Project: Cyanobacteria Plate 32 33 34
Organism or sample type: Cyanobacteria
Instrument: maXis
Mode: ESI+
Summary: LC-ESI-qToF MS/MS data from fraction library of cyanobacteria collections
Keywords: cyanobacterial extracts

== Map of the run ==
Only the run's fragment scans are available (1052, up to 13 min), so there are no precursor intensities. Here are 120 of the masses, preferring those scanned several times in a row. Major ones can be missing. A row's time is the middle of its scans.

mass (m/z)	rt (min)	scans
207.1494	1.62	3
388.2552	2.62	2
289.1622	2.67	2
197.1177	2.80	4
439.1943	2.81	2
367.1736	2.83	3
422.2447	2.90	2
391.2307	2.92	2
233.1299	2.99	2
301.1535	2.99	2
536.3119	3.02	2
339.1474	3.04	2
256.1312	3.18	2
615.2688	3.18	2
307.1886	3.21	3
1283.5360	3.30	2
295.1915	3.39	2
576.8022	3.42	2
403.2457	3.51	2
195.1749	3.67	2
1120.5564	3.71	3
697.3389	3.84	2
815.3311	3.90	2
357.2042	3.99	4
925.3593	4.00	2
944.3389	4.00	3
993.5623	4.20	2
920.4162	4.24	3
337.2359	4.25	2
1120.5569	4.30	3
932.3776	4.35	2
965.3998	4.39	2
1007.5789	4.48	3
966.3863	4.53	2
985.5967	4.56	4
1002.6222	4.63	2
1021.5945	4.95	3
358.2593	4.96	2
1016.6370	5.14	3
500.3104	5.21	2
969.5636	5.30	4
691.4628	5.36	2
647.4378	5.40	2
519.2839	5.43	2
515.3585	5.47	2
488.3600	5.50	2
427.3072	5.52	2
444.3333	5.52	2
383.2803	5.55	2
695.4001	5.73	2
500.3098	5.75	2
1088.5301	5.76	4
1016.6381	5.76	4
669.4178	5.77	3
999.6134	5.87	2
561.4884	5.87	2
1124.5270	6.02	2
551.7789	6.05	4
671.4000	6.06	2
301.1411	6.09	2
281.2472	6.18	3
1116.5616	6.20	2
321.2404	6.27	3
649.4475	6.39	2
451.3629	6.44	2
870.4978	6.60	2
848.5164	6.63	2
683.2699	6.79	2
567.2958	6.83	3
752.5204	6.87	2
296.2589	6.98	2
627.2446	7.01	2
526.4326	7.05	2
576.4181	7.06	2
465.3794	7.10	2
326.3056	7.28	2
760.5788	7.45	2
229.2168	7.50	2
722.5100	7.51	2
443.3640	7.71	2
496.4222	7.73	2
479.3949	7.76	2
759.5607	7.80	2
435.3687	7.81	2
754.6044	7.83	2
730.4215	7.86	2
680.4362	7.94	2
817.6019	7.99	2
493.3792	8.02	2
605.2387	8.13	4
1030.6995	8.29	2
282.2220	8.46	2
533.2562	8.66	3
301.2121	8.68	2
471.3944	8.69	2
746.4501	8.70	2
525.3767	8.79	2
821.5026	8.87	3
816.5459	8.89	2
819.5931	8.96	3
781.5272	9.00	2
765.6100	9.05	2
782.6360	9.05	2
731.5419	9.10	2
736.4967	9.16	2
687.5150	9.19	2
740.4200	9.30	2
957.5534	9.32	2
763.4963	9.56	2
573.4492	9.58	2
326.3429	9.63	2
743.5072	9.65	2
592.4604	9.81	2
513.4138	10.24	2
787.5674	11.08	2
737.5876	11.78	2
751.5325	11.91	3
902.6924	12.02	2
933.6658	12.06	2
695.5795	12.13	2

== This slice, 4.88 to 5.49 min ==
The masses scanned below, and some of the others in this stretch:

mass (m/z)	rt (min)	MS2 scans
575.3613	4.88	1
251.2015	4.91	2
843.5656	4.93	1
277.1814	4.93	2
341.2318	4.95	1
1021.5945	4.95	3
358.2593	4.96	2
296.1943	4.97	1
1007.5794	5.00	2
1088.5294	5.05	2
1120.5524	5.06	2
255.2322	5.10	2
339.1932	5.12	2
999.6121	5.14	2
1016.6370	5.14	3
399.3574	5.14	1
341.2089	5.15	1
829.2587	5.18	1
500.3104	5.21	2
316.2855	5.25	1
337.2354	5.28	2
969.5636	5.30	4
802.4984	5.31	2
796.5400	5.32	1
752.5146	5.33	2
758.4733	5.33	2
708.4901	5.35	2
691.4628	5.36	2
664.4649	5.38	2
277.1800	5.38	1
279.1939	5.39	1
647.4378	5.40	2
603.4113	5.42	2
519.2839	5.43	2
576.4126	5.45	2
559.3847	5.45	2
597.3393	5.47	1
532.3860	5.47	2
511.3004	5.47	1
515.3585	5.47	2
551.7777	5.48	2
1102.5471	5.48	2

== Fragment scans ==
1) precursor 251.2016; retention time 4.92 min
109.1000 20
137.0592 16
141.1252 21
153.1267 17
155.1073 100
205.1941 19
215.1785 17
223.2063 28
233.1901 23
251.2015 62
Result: Ion formula C16H27O2+; adduct and structure open. Estimated probability 0.98.
Peaks:
251.2015 = precursor
233.1901 = C16H25O+ (loss of H2O)
223.2063 = C15H27O+ (loss of CO)
215.1785 = C16H23+ (loss of 2 H2O)
205.1941 = C15H25+ (loss of CH2O2)
155.1073 = C9H15O2+ (loss of C7H12)
153.1267 = C10H17O+ (loss of C6H10O)
137.0592 = C8H9O2+
109.1000 = C8H13+

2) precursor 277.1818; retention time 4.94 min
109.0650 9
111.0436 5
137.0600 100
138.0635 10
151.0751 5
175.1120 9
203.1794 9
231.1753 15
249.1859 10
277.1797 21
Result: Ion formula C17H25O3+; adduct and structure open. Estimated probability 1.00.
Peaks:
277.1797 = precursor
249.1859 = C16H25O2+ (loss of CO)
231.1753 = C16H23O+ (loss of CH2O2)
203.1794 = C15H23+ (loss of C2H2O3)
175.1120 = C12H15O+
151.0751 = C9H11O2+
137.0600 = C8H9O2+
111.0436 = C6H7O2+
109.0650 = C7H9O+

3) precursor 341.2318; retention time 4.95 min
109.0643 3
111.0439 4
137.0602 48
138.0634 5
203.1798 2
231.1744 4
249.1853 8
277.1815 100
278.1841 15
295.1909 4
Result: Ion C19H33O5+, likely [M+H]+ of C19H32O5; structure open.

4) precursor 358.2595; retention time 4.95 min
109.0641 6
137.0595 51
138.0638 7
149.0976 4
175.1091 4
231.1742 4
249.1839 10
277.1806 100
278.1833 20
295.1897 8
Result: Comes out with scan 3, and together they fit one molecule, C19H32O5, as [M+H]+ there and [M+NH4]+ here. [M+NH4]+ of C19H32O5; a weak lead is COC(=O)CCCCCCCCCCC1(OC)OC(=O)C(C)=C1C or something close to it. Estimated probability 0.57.
Peaks:
295.1897 = C17H27O4+
277.1806 = C17H25O3+
249.1839 = C16H25O2+
231.1742 = C16H23O+
137.0595 = C8H9O2+
109.0641 = C7H9O+

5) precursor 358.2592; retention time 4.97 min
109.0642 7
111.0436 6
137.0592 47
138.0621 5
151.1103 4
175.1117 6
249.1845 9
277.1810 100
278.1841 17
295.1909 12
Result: Comes out with scan 3, and together they fit one molecule, C19H32O5, as [M+H]+ there and [M+NH4]+ here. [M+NH4]+ of C19H32O5; a weak lead is COC(=O)CCCCCCCCCCC1(OC)OC(=O)C(C)=C1C or something close to it. Estimated probability 0.57.
Peaks:
295.1909 = C17H27O4+
277.1810 = C17H25O3+
249.1845 = C16H25O2+
175.1117 = C12H15O+
137.0592 = C8H9O2+
111.0436 = C6H7O2+
109.0642 = C7H9O+

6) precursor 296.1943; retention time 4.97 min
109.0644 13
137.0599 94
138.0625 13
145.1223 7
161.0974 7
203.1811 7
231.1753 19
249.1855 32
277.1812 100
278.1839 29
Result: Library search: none. Formula: undetermined.

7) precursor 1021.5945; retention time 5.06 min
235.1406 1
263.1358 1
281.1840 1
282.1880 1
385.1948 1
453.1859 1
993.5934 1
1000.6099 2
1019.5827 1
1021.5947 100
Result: Ion formula C51H82N8NaO12+; adduct and structure open. Estimated probability 0.97. Likely class: Peptidomimetics. Another ion of the same compound would help confirm this.
Peaks:
1021.5947 = precursor
993.5934 = C50H82N8NaO11+ (loss of CO)

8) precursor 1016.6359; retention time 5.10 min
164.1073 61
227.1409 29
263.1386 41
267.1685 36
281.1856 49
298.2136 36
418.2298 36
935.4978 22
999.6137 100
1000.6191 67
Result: [M+NH4]+ of C51H82N8O12; a weak lead is Lyngbyastatin 1, CCC(C)C1OC(=O)C(C)C(CC)NC(=O)C(C)N(C)C(=O)C(C)(C)C(=O)C(C)NC(=O)C(Cc2ccc(OC)cc2)N(C)C(=O)C(C(C)C)N(C)C(=O)CNC(=O)C(CC(C)C)N(C)C(=O)CNC1=O or something close to it. Estimated probability 0.52.
Possible structures for C51H82N8O12 [M+NH4]+ (probability):
Lyngbyastatin 1, CCC(C)C1OC(=O)C(C)C(CC)NC(=O)C(C)N(C)C(=O)C(C)(C)C(=O)C(C)NC(=O)C(Cc2ccc(OC)cc2)N(C)C(=O)C(C(C)C)N(C)C(=O)CNC(=O)C(CC(C)C)N(C)C(=O)CNC1=O (10%)
other (90%)
Peaks:
1000.6191 = C51H84N8O12+•
999.6137 = C51H83N8O12+ (loss of NH3)
281.1856 = C15H25N2O3+
263.1386 = C14H19N2O3+
227.1409 = C14H17N3+•
164.1073 = C10H14NO+

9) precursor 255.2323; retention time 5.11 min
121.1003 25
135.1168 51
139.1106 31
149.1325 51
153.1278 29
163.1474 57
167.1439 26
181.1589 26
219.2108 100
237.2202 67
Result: Ion formula C16H31O2+; adduct and structure open. Estimated probability 1.00.
Peaks:
237.2202 = C16H29O+ (loss of H2O)
219.2108 = C16H27+ (loss of 2 H2O)
181.1589 = C12H21O+ (loss of C4H10O)
167.1439 = C11H19O+ (loss of C5H12O)
153.1278 = C10H17O+
139.1106 = C9H15O+
135.1168 = C10H15+
121.1003 = C9H13+

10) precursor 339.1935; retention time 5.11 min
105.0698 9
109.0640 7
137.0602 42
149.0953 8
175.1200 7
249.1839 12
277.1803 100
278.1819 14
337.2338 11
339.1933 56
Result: Ion formula probably C20H28NaO3+. A better scan would help confirm this. Estimated probability 0.71.
Peaks:
339.1933 = precursor
277.1803 = C17H25O3+ (loss of C3H3Na)
149.0953 = C10H13O+
137.0602 = C8H9O2+
109.0640 = C7H9O+
105.0698 = C8H9+

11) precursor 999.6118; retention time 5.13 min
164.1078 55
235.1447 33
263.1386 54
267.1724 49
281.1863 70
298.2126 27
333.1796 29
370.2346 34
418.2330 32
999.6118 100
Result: Elutes with scan 8, and the two masses fit one molecule, C51H82N8O12, as [M+NH4]+ there and [M+H]+ here. [M+H]+ of C51H82N8O12; a weak lead is Lyngbyastatin 1, CCC(C)C1OC(=O)C(C)C(CC)NC(=O)C(C)N(C)C(=O)C(C)(C)C(=O)C(C)NC(=O)C(Cc2ccc(OC)cc2)N(C)C(=O)C(C(C)C)N(C)C(=O)CNC(=O)C(CC(C)C)N(C)C(=O)CNC1=O or something close to it. Estimated probability 0.52. Likely class: Peptidomimetics.
Possible structures for C51H82N8O12 [M+H]+ (probability):
Lyngbyastatin 1, CCC(C)C1OC(=O)C(C)C(CC)NC(=O)C(C)N(C)C(=O)C(C)(C)C(=O)C(C)NC(=O)C(Cc2ccc(OC)cc2)N(C)C(=O)C(C(C)C)N(C)C(=O)CNC(=O)C(CC(C)C)N(C)C(=O)CNC1=O (10%)
other (90%)
Peaks:
999.6118 = precursor
298.2126 = C15H28N3O3+
281.1863 = C15H25N2O3+
263.1386 = C14H19N2O3+
235.1447 = C13H19N2O2+
164.1078 = C10H14NO+

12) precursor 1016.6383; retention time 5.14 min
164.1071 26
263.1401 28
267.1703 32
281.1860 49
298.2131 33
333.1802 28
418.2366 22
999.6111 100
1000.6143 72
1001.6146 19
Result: [M+NH4]+ of C51H82N8O12; a weak lead is Lyngbyastatin 1, CCC(C)C1OC(=O)C(C)C(CC)NC(=O)C(C)N(C)C(=O)C(C)(C)C(=O)C(C)NC(=O)C(Cc2ccc(OC)cc2)N(C)C(=O)C(C(C)C)N(C)C(=O)CNC(=O)C(CC(C)C)N(C)C(=O)CNC1=O or something close to it. Estimated probability 0.52.
Possible structures for C51H82N8O12 [M+NH4]+ (probability):
Lyngbyastatin 1, CCC(C)C1OC(=O)C(C)C(CC)NC(=O)C(C)N(C)C(=O)C(C)(C)C(=O)C(C)NC(=O)C(Cc2ccc(OC)cc2)N(C)C(=O)C(C(C)C)N(C)C(=O)CNC(=O)C(CC(C)C)N(C)C(=O)CNC1=O (10%)
other (90%)
Peaks:
1000.6143 = C51H84N8O12+•
999.6111 = C51H83N8O12+ (loss of NH3)
298.2131 = C15H28N3O3+
281.1860 = C15H25N2O3+
267.1703 = C14H23N2O3+
263.1401 = C14H19N2O3+
164.1071 = C10H14NO+

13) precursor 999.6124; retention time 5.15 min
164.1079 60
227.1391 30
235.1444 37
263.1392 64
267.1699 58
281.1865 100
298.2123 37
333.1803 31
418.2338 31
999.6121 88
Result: Appears at about the same time as scan 8, and together they fit one molecule, C51H82N8O12, as [M+NH4]+ there and [M+H]+ here. [M+H]+ of C51H82N8O12; a weak lead is Lyngbyastatin 1, CCC(C)C1OC(=O)C(C)C(CC)NC(=O)C(C)N(C)C(=O)C(C)(C)C(=O)C(C)NC(=O)C(Cc2ccc(OC)cc2)N(C)C(=O)C(C(C)C)N(C)C(=O)CNC(=O)C(CC(C)C)N(C)C(=O)CNC1=O or something close to it. Estimated probability 0.52. Likely class: Peptidomimetics.
Possible structures for C51H82N8O12 [M+H]+ (probability):
Lyngbyastatin 1, CCC(C)C1OC(=O)C(C)C(CC)NC(=O)C(C)N(C)C(=O)C(C)(C)C(=O)C(C)NC(=O)C(Cc2ccc(OC)cc2)N(C)C(=O)C(C(C)C)N(C)C(=O)CNC(=O)C(CC(C)C)N(C)C(=O)CNC1=O (10%)
other (90%)
Peaks:
999.6121 = precursor
298.2123 = C15H28N3O3+
281.1865 = C15H25N2O3+
267.1699 = C14H23N2O3+
263.1392 = C14H19N2O3+
235.1444 = C13H19N2O2+
227.1391 = C11H19N2O3+
164.1079 = C10H14NO+

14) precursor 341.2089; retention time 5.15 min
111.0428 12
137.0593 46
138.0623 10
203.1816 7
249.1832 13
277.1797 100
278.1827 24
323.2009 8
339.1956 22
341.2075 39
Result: Ion formula probably C20H30NaO3+. Estimated probability 0.77.
Peaks:
341.2075 = precursor
277.1797 = C17H25O3+ (loss of C3H5Na)
137.0593 = C8H9O2+

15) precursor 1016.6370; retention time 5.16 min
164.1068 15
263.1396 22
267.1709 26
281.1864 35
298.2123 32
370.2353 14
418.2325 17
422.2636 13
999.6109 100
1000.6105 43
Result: [M+NH4]+ of C51H82N8O12; a weak lead is Lyngbyastatin 1, CCC(C)C1OC(=O)C(C)C(CC)NC(=O)C(C)N(C)C(=O)C(C)(C)C(=O)C(C)NC(=O)C(Cc2ccc(OC)cc2)N(C)C(=O)C(C(C)C)N(C)C(=O)CNC(=O)C(CC(C)C)N(C)C(=O)CNC1=O or something close to it. Estimated probability 0.52. Likely class: Peptidomimetics.
Possible structures for C51H82N8O12 [M+NH4]+ (probability):
Lyngbyastatin 1, CCC(C)C1OC(=O)C(C)C(CC)NC(=O)C(C)N(C)C(=O)C(C)(C)C(=O)C(C)NC(=O)C(Cc2ccc(OC)cc2)N(C)C(=O)C(C(C)C)N(C)C(=O)CNC(=O)C(CC(C)C)N(C)C(=O)CNC1=O (10%)
other (90%)
Peaks:
1000.6105 = C50H82N9O12+ (loss of CH4)
999.6109 = C51H83N8O12+ (loss of NH3)
298.2123 = C15H28N3O3+
281.1864 = C15H25N2O3+
267.1709 = C14H23N2O3+
263.1396 = C14H19N2O3+
164.1068 = C10H14NO+

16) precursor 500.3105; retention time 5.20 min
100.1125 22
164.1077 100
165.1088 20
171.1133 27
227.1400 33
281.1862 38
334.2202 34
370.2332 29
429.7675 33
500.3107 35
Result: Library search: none. Formula: undetermined. Small ions: 164.1077 C10H14NO+, 100.1125 C6H14N+.

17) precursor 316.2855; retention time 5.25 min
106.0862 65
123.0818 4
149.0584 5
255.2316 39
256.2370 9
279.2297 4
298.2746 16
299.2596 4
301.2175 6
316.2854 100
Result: [M+H]+ of C18H37NO3; a weak lead is N,N-bis(2-hydroxyethyl)tetradecanamide, CCCCCCCCCCCCCC(=O)N(CCO)CCO or something close to it. A better scan would help confirm this. Estimated probability 0.61.
Peaks:
316.2854 = precursor
299.2596 = C18H35O3+ (loss of NH3)
298.2746 = C18H36NO2+ (loss of H2O)
255.2316 = C16H31O2+ (loss of C2H7NO)
106.0862 = C4H12NO2+

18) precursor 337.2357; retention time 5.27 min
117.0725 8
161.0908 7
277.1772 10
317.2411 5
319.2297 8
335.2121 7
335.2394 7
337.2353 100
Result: Ion formula probably C18H34NaO4+. A better scan would help confirm this.

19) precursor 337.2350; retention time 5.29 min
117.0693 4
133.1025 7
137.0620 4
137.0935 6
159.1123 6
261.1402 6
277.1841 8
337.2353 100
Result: Ion formula probably C18H34NaO4+. A better scan would help confirm this.

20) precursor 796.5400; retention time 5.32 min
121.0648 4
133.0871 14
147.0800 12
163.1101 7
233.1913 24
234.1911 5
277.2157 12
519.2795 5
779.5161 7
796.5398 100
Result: Ion formula probably C40H78NO14+. Another ion of the same compound would help confirm this. Estimated probability 0.69.
Peaks:
796.5398 = precursor
779.5161 = C40H75O14+ (loss of NH3)
277.2157 = C18H29O2+
233.1913 = C16H25O+
147.0800 = C10H11O+
121.0648 = C8H9O+

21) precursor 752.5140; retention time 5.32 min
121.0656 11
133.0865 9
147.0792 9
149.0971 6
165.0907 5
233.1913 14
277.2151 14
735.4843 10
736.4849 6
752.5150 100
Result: Ion formula C38H74NO13+; adduct and structure open. Estimated probability 0.99.
Peaks:
752.5150 = precursor
736.4849 = C37H70NO13+ (loss of CH4)
735.4843 = C38H71O13+ (loss of NH3)
277.2151 = C18H29O2+
233.1913 = C16H25O+
165.0907 = C10H13O2+
147.0792 = C10H11O+
133.0865 = C6H13O3+
121.0656 = C8H9O+

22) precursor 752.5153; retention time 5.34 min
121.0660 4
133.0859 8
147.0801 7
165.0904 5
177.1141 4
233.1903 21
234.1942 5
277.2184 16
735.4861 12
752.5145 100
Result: Ion C38H74NO13+, likely [M+NH4]+ of C38H70O13; structure open. Estimated probability 0.85.
Possible structures for C38H70O13 [M+NH4]+ (probability):
CC(C)(C)CC(C)(C)c1ccc(OCCOCCOCCOCCOCCOCCOCCOCCOCCOCCOCCOCCO)cc1 (51%)
CCCCCCCCc1ccc(OCCOCCOCCOCCOCCOCCOCCOCCOCCOCCOCCOCCO)cc1 (15%)
other (34%)
Peaks:
752.5145 = precursor
735.4861 = C38H71O13+ (loss of NH3)
233.1903 = C16H25O+
177.1141 = C11H15NO+•
165.0904 = C10H13O2+
147.0801 = C10H11O+
133.0859 = C6H13O3+

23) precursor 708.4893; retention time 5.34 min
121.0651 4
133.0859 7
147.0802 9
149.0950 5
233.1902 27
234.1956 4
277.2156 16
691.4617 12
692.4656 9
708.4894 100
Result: Ion C36H70NO12+, likely [M+NH4]+ of C36H66O12; structure open. Estimated probability 0.93.
Possible structures for C36H66O12 [M+NH4]+ (probability):
Octoxynol-11, CC(C)(C)CC(C)(C)c1ccc(OCCOCCOCCOCCOCCOCCOCCOCCOCCOCCOCCO)cc1 (51%)
CCCCCCCCc1ccc(OCCOCCOCCOCCOCCOCCOCCOCCOCCOCCOCCO)cc1 (11%)
other (38%)
Peaks:
708.4894 = precursor
691.4617 = C36H67O12+ (loss of NH3)
277.2156 = C18H29O2+
233.1902 = C16H25O+
149.0950 = C10H13O+
147.0802 = C10H11O+
133.0859 = C6H13O3+
121.0651 = C8H9O+

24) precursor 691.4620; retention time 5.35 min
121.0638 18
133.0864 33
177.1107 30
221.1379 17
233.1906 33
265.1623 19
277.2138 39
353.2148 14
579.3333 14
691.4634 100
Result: Appears at about the same time as scan 23, and the two masses fit one molecule, C36H66O12, as [M+NH4]+ there and [M+H]+ here. The ion is then C36H67O12+.
Peaks:
691.4634 = precursor
579.3333 = C28H51O12+
353.2148 = C16H33O8+
233.1906 = C16H25O+
221.1379 = C10H21O5+
177.1107 = C8H17O4+
133.0864 = C6H13O3+
121.0638 = C8H9O+

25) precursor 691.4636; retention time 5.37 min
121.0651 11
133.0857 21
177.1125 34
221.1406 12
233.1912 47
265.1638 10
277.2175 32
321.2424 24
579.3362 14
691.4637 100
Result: Comes out with scan 23, and together they fit one molecule, C36H66O12, as [M+NH4]+ there and [M+H]+ here. [M+H]+ of C36H66O12; a weak lead is Octoxynol-11, CC(C)(C)CC(C)(C)c1ccc(OCCOCCOCCOCCOCCOCCOCCOCCOCCOCCOCCO)cc1 or something close to it. Estimated probability 0.51.
Possible structures for C36H66O12 [M+H]+ (probability):
Octoxynol-11, CC(C)(C)CC(C)(C)c1ccc(OCCOCCOCCOCCOCCOCCOCCOCCOCCOCCOCCO)cc1 (34%)
CCCCCCCCc1ccc(OCCOCCOCCOCCOCCOCCOCCOCCOCCOCCOCCO)cc1 (11%)
other (55%)
Peaks:
691.4637 = precursor
579.3362 = C28H51O12+
321.2424 = C20H33O3+
277.2175 = C18H29O2+
265.1638 = C12H25O6+
233.1912 = C16H25O+
177.1125 = C8H17O4+
133.0857 = C6H13O3+
121.0651 = C8H9O+

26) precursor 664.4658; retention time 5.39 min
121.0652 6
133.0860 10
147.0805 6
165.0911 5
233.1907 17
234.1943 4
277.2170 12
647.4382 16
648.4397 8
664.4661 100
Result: [M+NH4]+ of C34H62O11; best candidate, uncertain: Oxtoxynol-10, CC(C)(C)CC(C)(C)c1ccc(OCCOCCOCCOCCOCCOCCOCCOCCOCCOCCO)cc1. Estimated probability 0.59. Likely class: Benzene and substituted derivatives.
Possible structures for C34H62O11 [M+NH4]+ (probability):
Oxtoxynol-10, CC(C)(C)CC(C)(C)c1ccc(OCCOCCOCCOCCOCCOCCOCCOCCOCCOCCO)cc1 (59%)
CCCCCCCCc1ccc(OCCOCCOCCOCCOCCOCCOCCOCCOCCOCCO)cc1 (10%)
CCCCCC(C)(C)c1ccc(OCCOCCOCCOCCOCCOCCOCCOCCOCCOCCO)cc1 (4%)
other (27%)
Peaks:
664.4661 = precursor
647.4382 = C34H63O11+ (loss of NH3)
277.2170 = C18H29O2+
233.1907 = C16H25O+
165.0911 = C10H13O2+
147.0805 = C10H11O+
133.0860 = C6H13O3+
121.0652 = C8H9O+

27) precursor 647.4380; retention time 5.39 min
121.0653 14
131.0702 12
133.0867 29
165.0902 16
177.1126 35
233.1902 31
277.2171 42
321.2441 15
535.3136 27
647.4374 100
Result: Elutes with scan 26, and the two masses fit one molecule, C34H62O11, as [M+NH4]+ there and [M+H]+ here. [M+H]+ of C34H62O11; a weak lead is Oxtoxynol-10, CC(C)(C)CC(C)(C)c1ccc(OCCOCCOCCOCCOCCOCCOCCOCCOCCOCCO)cc1 or something close to it. Estimated probability 0.52.
Possible structures for C34H62O11 [M+H]+ (probability):
Oxtoxynol-10, CC(C)(C)CC(C)(C)c1ccc(OCCOCCOCCOCCOCCOCCOCCOCCOCCOCCO)cc1 (36%)
CCCCCC(C)(C)c1ccc(OCCOCCOCCOCCOCCOCCOCCOCCOCCOCCO)cc1 (6%)
CCCCCCCCc1ccc(OCCOCCOCCOCCOCCOCCOCCOCCOCCOCCO)cc1 (3%)
other (55%)
Peaks:
647.4374 = precursor
535.3136 = C26H47O11+
321.2441 = C20H33O3+
277.2171 = C18H29O2+
233.1902 = C16H25O+
177.1126 = C8H17O4+
165.0902 = C10H13O2+
133.0867 = C6H13O3+
131.0702 = C6H11O3+
121.0653 = C8H9O+

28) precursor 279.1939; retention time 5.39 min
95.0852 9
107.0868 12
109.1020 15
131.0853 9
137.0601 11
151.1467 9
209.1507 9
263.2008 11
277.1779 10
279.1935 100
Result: Ion formula probably C15H28NaO3+. Estimated probability 0.58.
Possible structures for C15H28O3 [M+Na]+ (probability):
Lyngbic acid, CCCCCCCC(CC=CCCC(=O)O)OC (38%)
other (62%)
Peaks:
279.1935 = precursor
209.1507 = C11H22NaO2+ (loss of C4H6O)
131.0853 = C10H11+
109.1020 = C8H13+
95.0852 = C7H11+

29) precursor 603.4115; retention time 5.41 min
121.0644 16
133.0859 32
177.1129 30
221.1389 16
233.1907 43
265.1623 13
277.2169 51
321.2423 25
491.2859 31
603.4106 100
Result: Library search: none. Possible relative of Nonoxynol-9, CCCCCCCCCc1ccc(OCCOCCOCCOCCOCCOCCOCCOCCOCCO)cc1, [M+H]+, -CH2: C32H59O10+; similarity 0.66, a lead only. Formula: undetermined.

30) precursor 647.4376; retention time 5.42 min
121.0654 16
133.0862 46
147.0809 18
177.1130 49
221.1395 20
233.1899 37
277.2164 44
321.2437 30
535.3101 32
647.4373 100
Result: Elutes with scan 26, and the two masses fit one molecule, C34H62O11, as [M+NH4]+ there and [M+H]+ here. [M+H]+ of C34H62O11; a weak lead is Oxtoxynol-10, CC(C)(C)CC(C)(C)c1ccc(OCCOCCOCCOCCOCCOCCOCCOCCOCCOCCO)cc1 or something close to it. Estimated probability 0.52.
Possible structures for C34H62O11 [M+H]+ (probability):
Oxtoxynol-10, CC(C)(C)CC(C)(C)c1ccc(OCCOCCOCCOCCOCCOCCOCCOCCOCCOCCO)cc1 (36%)
CCCCCC(C)(C)c1ccc(OCCOCCOCCOCCOCCOCCOCCOCCOCCOCCO)cc1 (6%)
CCCCCCCCc1ccc(OCCOCCOCCOCCOCCOCCOCCOCCOCCOCCO)cc1 (3%)
other (55%)
Peaks:
647.4373 = precursor
535.3101 = C26H47O11+
321.2437 = C20H33O3+
277.2164 = C18H29O2+
233.1899 = C16H25O+
221.1395 = C10H21O5+
177.1130 = C8H17O4+
147.0809 = C10H11O+
133.0862 = C6H13O3+
121.0654 = C8H9O+

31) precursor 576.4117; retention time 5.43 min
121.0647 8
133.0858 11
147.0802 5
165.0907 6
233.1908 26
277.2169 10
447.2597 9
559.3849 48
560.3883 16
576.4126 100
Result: Likely Anapoe-X-114, CC(C)(C)CC(C)(C)c1ccc(OCCOCCOCCOCCOCCOCCOCCOCCO)cc1 (C30H54O9, [M+NH4]+). Estimated probability 0.73.
Possible structures for C30H54O9 [M+NH4]+ (probability):
Anapoe-X-114, CC(C)(C)CC(C)(C)c1ccc(OCCOCCOCCOCCOCCOCCOCCOCCO)cc1 (73%)
CCCCCCCCc1ccc(OCCOCCOCCOCCOCCOCCOCCOCCO)cc1 (4%)
other (23%)
Peaks:
576.4126 = precursor
559.3849 = C30H55O9+ (loss of NH3)
447.2597 = C22H39O9+
277.2169 = C18H29O2+
233.1908 = C16H25O+
165.0907 = C10H13O2+
147.0802 = C10H11O+
133.0858 = C6H13O3+
121.0647 = C8H9O+

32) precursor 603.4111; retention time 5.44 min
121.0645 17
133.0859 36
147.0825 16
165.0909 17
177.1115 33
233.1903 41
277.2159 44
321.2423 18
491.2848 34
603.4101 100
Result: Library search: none. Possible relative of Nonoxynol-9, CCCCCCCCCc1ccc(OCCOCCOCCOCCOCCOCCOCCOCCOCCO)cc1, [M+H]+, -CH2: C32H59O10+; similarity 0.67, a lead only. Formula: undetermined.

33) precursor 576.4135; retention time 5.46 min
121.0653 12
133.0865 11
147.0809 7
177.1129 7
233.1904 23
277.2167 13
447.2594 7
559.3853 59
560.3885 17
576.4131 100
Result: Likely Anapoe-X-114, CC(C)(C)CC(C)(C)c1ccc(OCCOCCOCCOCCOCCOCCOCCOCCO)cc1 (C30H54O9, [M+NH4]+). Estimated probability 0.74. Likely class: Benzene and substituted derivatives.
Possible structures for C30H54O9 [M+NH4]+ (probability):
Anapoe-X-114, CC(C)(C)CC(C)(C)c1ccc(OCCOCCOCCOCCOCCOCCOCCOCCO)cc1 (74%)
CCCCCCCCc1ccc(OCCOCCOCCOCCOCCOCCOCCOCCO)cc1 (4%)
other (22%)
Peaks:
576.4131 = precursor
559.3853 = C30H55O9+ (loss of NH3)
447.2594 = C22H39O9+
277.2167 = C18H29O2+
233.1904 = C16H25O+
177.1129 = C8H17O4+
147.0809 = C10H11O+
133.0865 = C6H13O3+
121.0653 = C8H9O+

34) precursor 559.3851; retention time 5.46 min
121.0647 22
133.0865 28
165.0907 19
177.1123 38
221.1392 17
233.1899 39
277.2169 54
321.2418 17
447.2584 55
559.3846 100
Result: Elutes with scan 31, and the two masses fit one molecule, C30H54O9, as [M+NH4]+ there and [M+H]+ here. That would make the ion C30H55O9+.
Possible structures for C30H54O9 [M+H]+ (probability):
Anapoe-X-114, CC(C)(C)CC(C)(C)c1ccc(OCCOCCOCCOCCOCCOCCOCCOCCO)cc1 (46%)
other (54%)
Peaks:
559.3846 = precursor
447.2584 = C22H39O9+
321.2418 = C20H33O3+
277.2169 = C18H29O2+
233.1899 = C16H25O+
221.1392 = C10H21O5+
177.1123 = C8H17O4+
165.0907 = C10H13O2+
133.0865 = C6H13O3+
121.0647 = C8H9O+

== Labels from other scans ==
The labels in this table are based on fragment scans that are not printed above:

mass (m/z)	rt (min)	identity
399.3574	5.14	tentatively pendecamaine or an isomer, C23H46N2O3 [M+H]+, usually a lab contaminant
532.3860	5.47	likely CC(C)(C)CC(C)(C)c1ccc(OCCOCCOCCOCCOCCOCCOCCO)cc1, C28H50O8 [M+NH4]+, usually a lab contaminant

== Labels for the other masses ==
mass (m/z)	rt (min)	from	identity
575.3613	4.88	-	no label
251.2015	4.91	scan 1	C16H27O2+
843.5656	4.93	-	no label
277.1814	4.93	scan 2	C17H25O3+
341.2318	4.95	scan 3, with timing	probably [M+H]+ of the molecule that gives 358.2593 (tentatively COC(=O)CCCCCCCCCCC1(OC)OC(=O)C(C)=C1C or an isomer)
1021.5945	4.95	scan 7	probably C51H82N8NaO12+
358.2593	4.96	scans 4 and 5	tentatively COC(=O)CCCCCCCCCCC1(OC)OC(=O)C(C)=C1C or an isomer, C19H32O5 [M+NH4]+
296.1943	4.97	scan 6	no label
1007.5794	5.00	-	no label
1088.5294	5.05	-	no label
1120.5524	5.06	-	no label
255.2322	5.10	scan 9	C16H31O2+
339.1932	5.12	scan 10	tentatively C20H28NaO3+
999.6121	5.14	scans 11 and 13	tentatively Lyngbyastatin 1 or an isomer, C51H82N8O12 [M+H]+
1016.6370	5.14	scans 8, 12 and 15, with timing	probably [M+NH4]+ of the molecule that gives 999.6121 (tentatively Lyngbyastatin 1 or an isomer)
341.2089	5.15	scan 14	tentatively C20H30NaO3+
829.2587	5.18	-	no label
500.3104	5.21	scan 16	no label
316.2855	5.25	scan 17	tentatively N,N-bis(2-hydroxyethyl)tetradecanamide or an isomer, C18H37NO3 [M+H]+, usually a lab contaminant
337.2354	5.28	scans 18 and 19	tentatively C18H34NaO4+
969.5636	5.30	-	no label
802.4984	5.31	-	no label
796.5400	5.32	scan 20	tentatively C40H78NO14+
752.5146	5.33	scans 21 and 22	probably C38H70O13 [M+NH4]+
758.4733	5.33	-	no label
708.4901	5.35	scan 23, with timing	probably [M+NH4]+ of the molecule that gives 691.4628 (tentatively Octoxynol-11 or an isomer), usually a lab contaminant
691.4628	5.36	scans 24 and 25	tentatively Octoxynol-11 or an isomer, C36H66O12 [M+H]+, usually a lab contaminant
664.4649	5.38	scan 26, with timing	probably [M+NH4]+ of the molecule that gives 647.4378 (tentatively Oxtoxynol-10 or an isomer), usually a lab contaminant
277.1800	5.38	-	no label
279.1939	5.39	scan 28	tentatively C15H28NaO3+
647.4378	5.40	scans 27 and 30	tentatively Oxtoxynol-10 or an isomer, C34H62O11 [M+H]+, usually a lab contaminant
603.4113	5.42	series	likely an ethoxylated polymer, in a series 44.026 Da apart in neutral mass
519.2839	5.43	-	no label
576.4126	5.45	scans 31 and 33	likely Anapoe-X-114, C30H54O9 [M+NH4]+, usually a lab contaminant
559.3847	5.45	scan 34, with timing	probably [M+H]+ of the molecule that gives 576.4126 (likely Anapoe-X-114), usually a lab contaminant
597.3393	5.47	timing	probably [M+K]+ of the molecule that gives 576.4126 (likely Anapoe-X-114), usually a lab contaminant
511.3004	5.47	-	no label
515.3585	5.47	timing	probably [M+H]+ of the molecule that gives 532.3860 (C28H50O8), usually a lab contaminant
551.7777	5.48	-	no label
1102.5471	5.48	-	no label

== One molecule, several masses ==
- At 4.96 min, 2 masses probably come from one molecule, tentatively COC(=O)CCCCCCCCCCC1(OC)OC(=O)C(C)=C1C or an isomer (C19H32O5): 358.2593 [M+NH4]+ and 341.2318 [M+H]+.
- At 5.14 min, 2 masses probably come from one molecule, tentatively Lyngbyastatin 1 or an isomer (C51H82N8O12): 999.6121 [M+H]+ and 1016.6370 [M+NH4]+.
- At 5.36 min, 2 masses probably come from one molecule, tentatively Octoxynol-11 or an isomer (C36H66O12), usually a lab contaminant: 691.4628 [M+H]+ and 708.4901 [M+NH4]+.
- At 5.40 min, 2 masses probably come from one molecule, tentatively Oxtoxynol-10 or an isomer (C34H62O11), usually a lab contaminant: 647.4378 [M+H]+ and 664.4649 [M+NH4]+.
- At 5.45 min, 3 masses probably come from one molecule, likely Anapoe-X-114 (C30H54O9), usually a lab contaminant: 576.4126 [M+NH4]+, 559.3847 [M+H]+ and 597.3393 [M+K]+.
- At 5.47 min, 2 masses probably come from one molecule, likely CC(C)(C)CC(C)(C)c1ccc(OCCOCCOCCOCCOCCOCCOCCO)cc1 (C28H50O8), usually a lab contaminant: 532.3860 [M+NH4]+ and 515.3585 [M+H]+.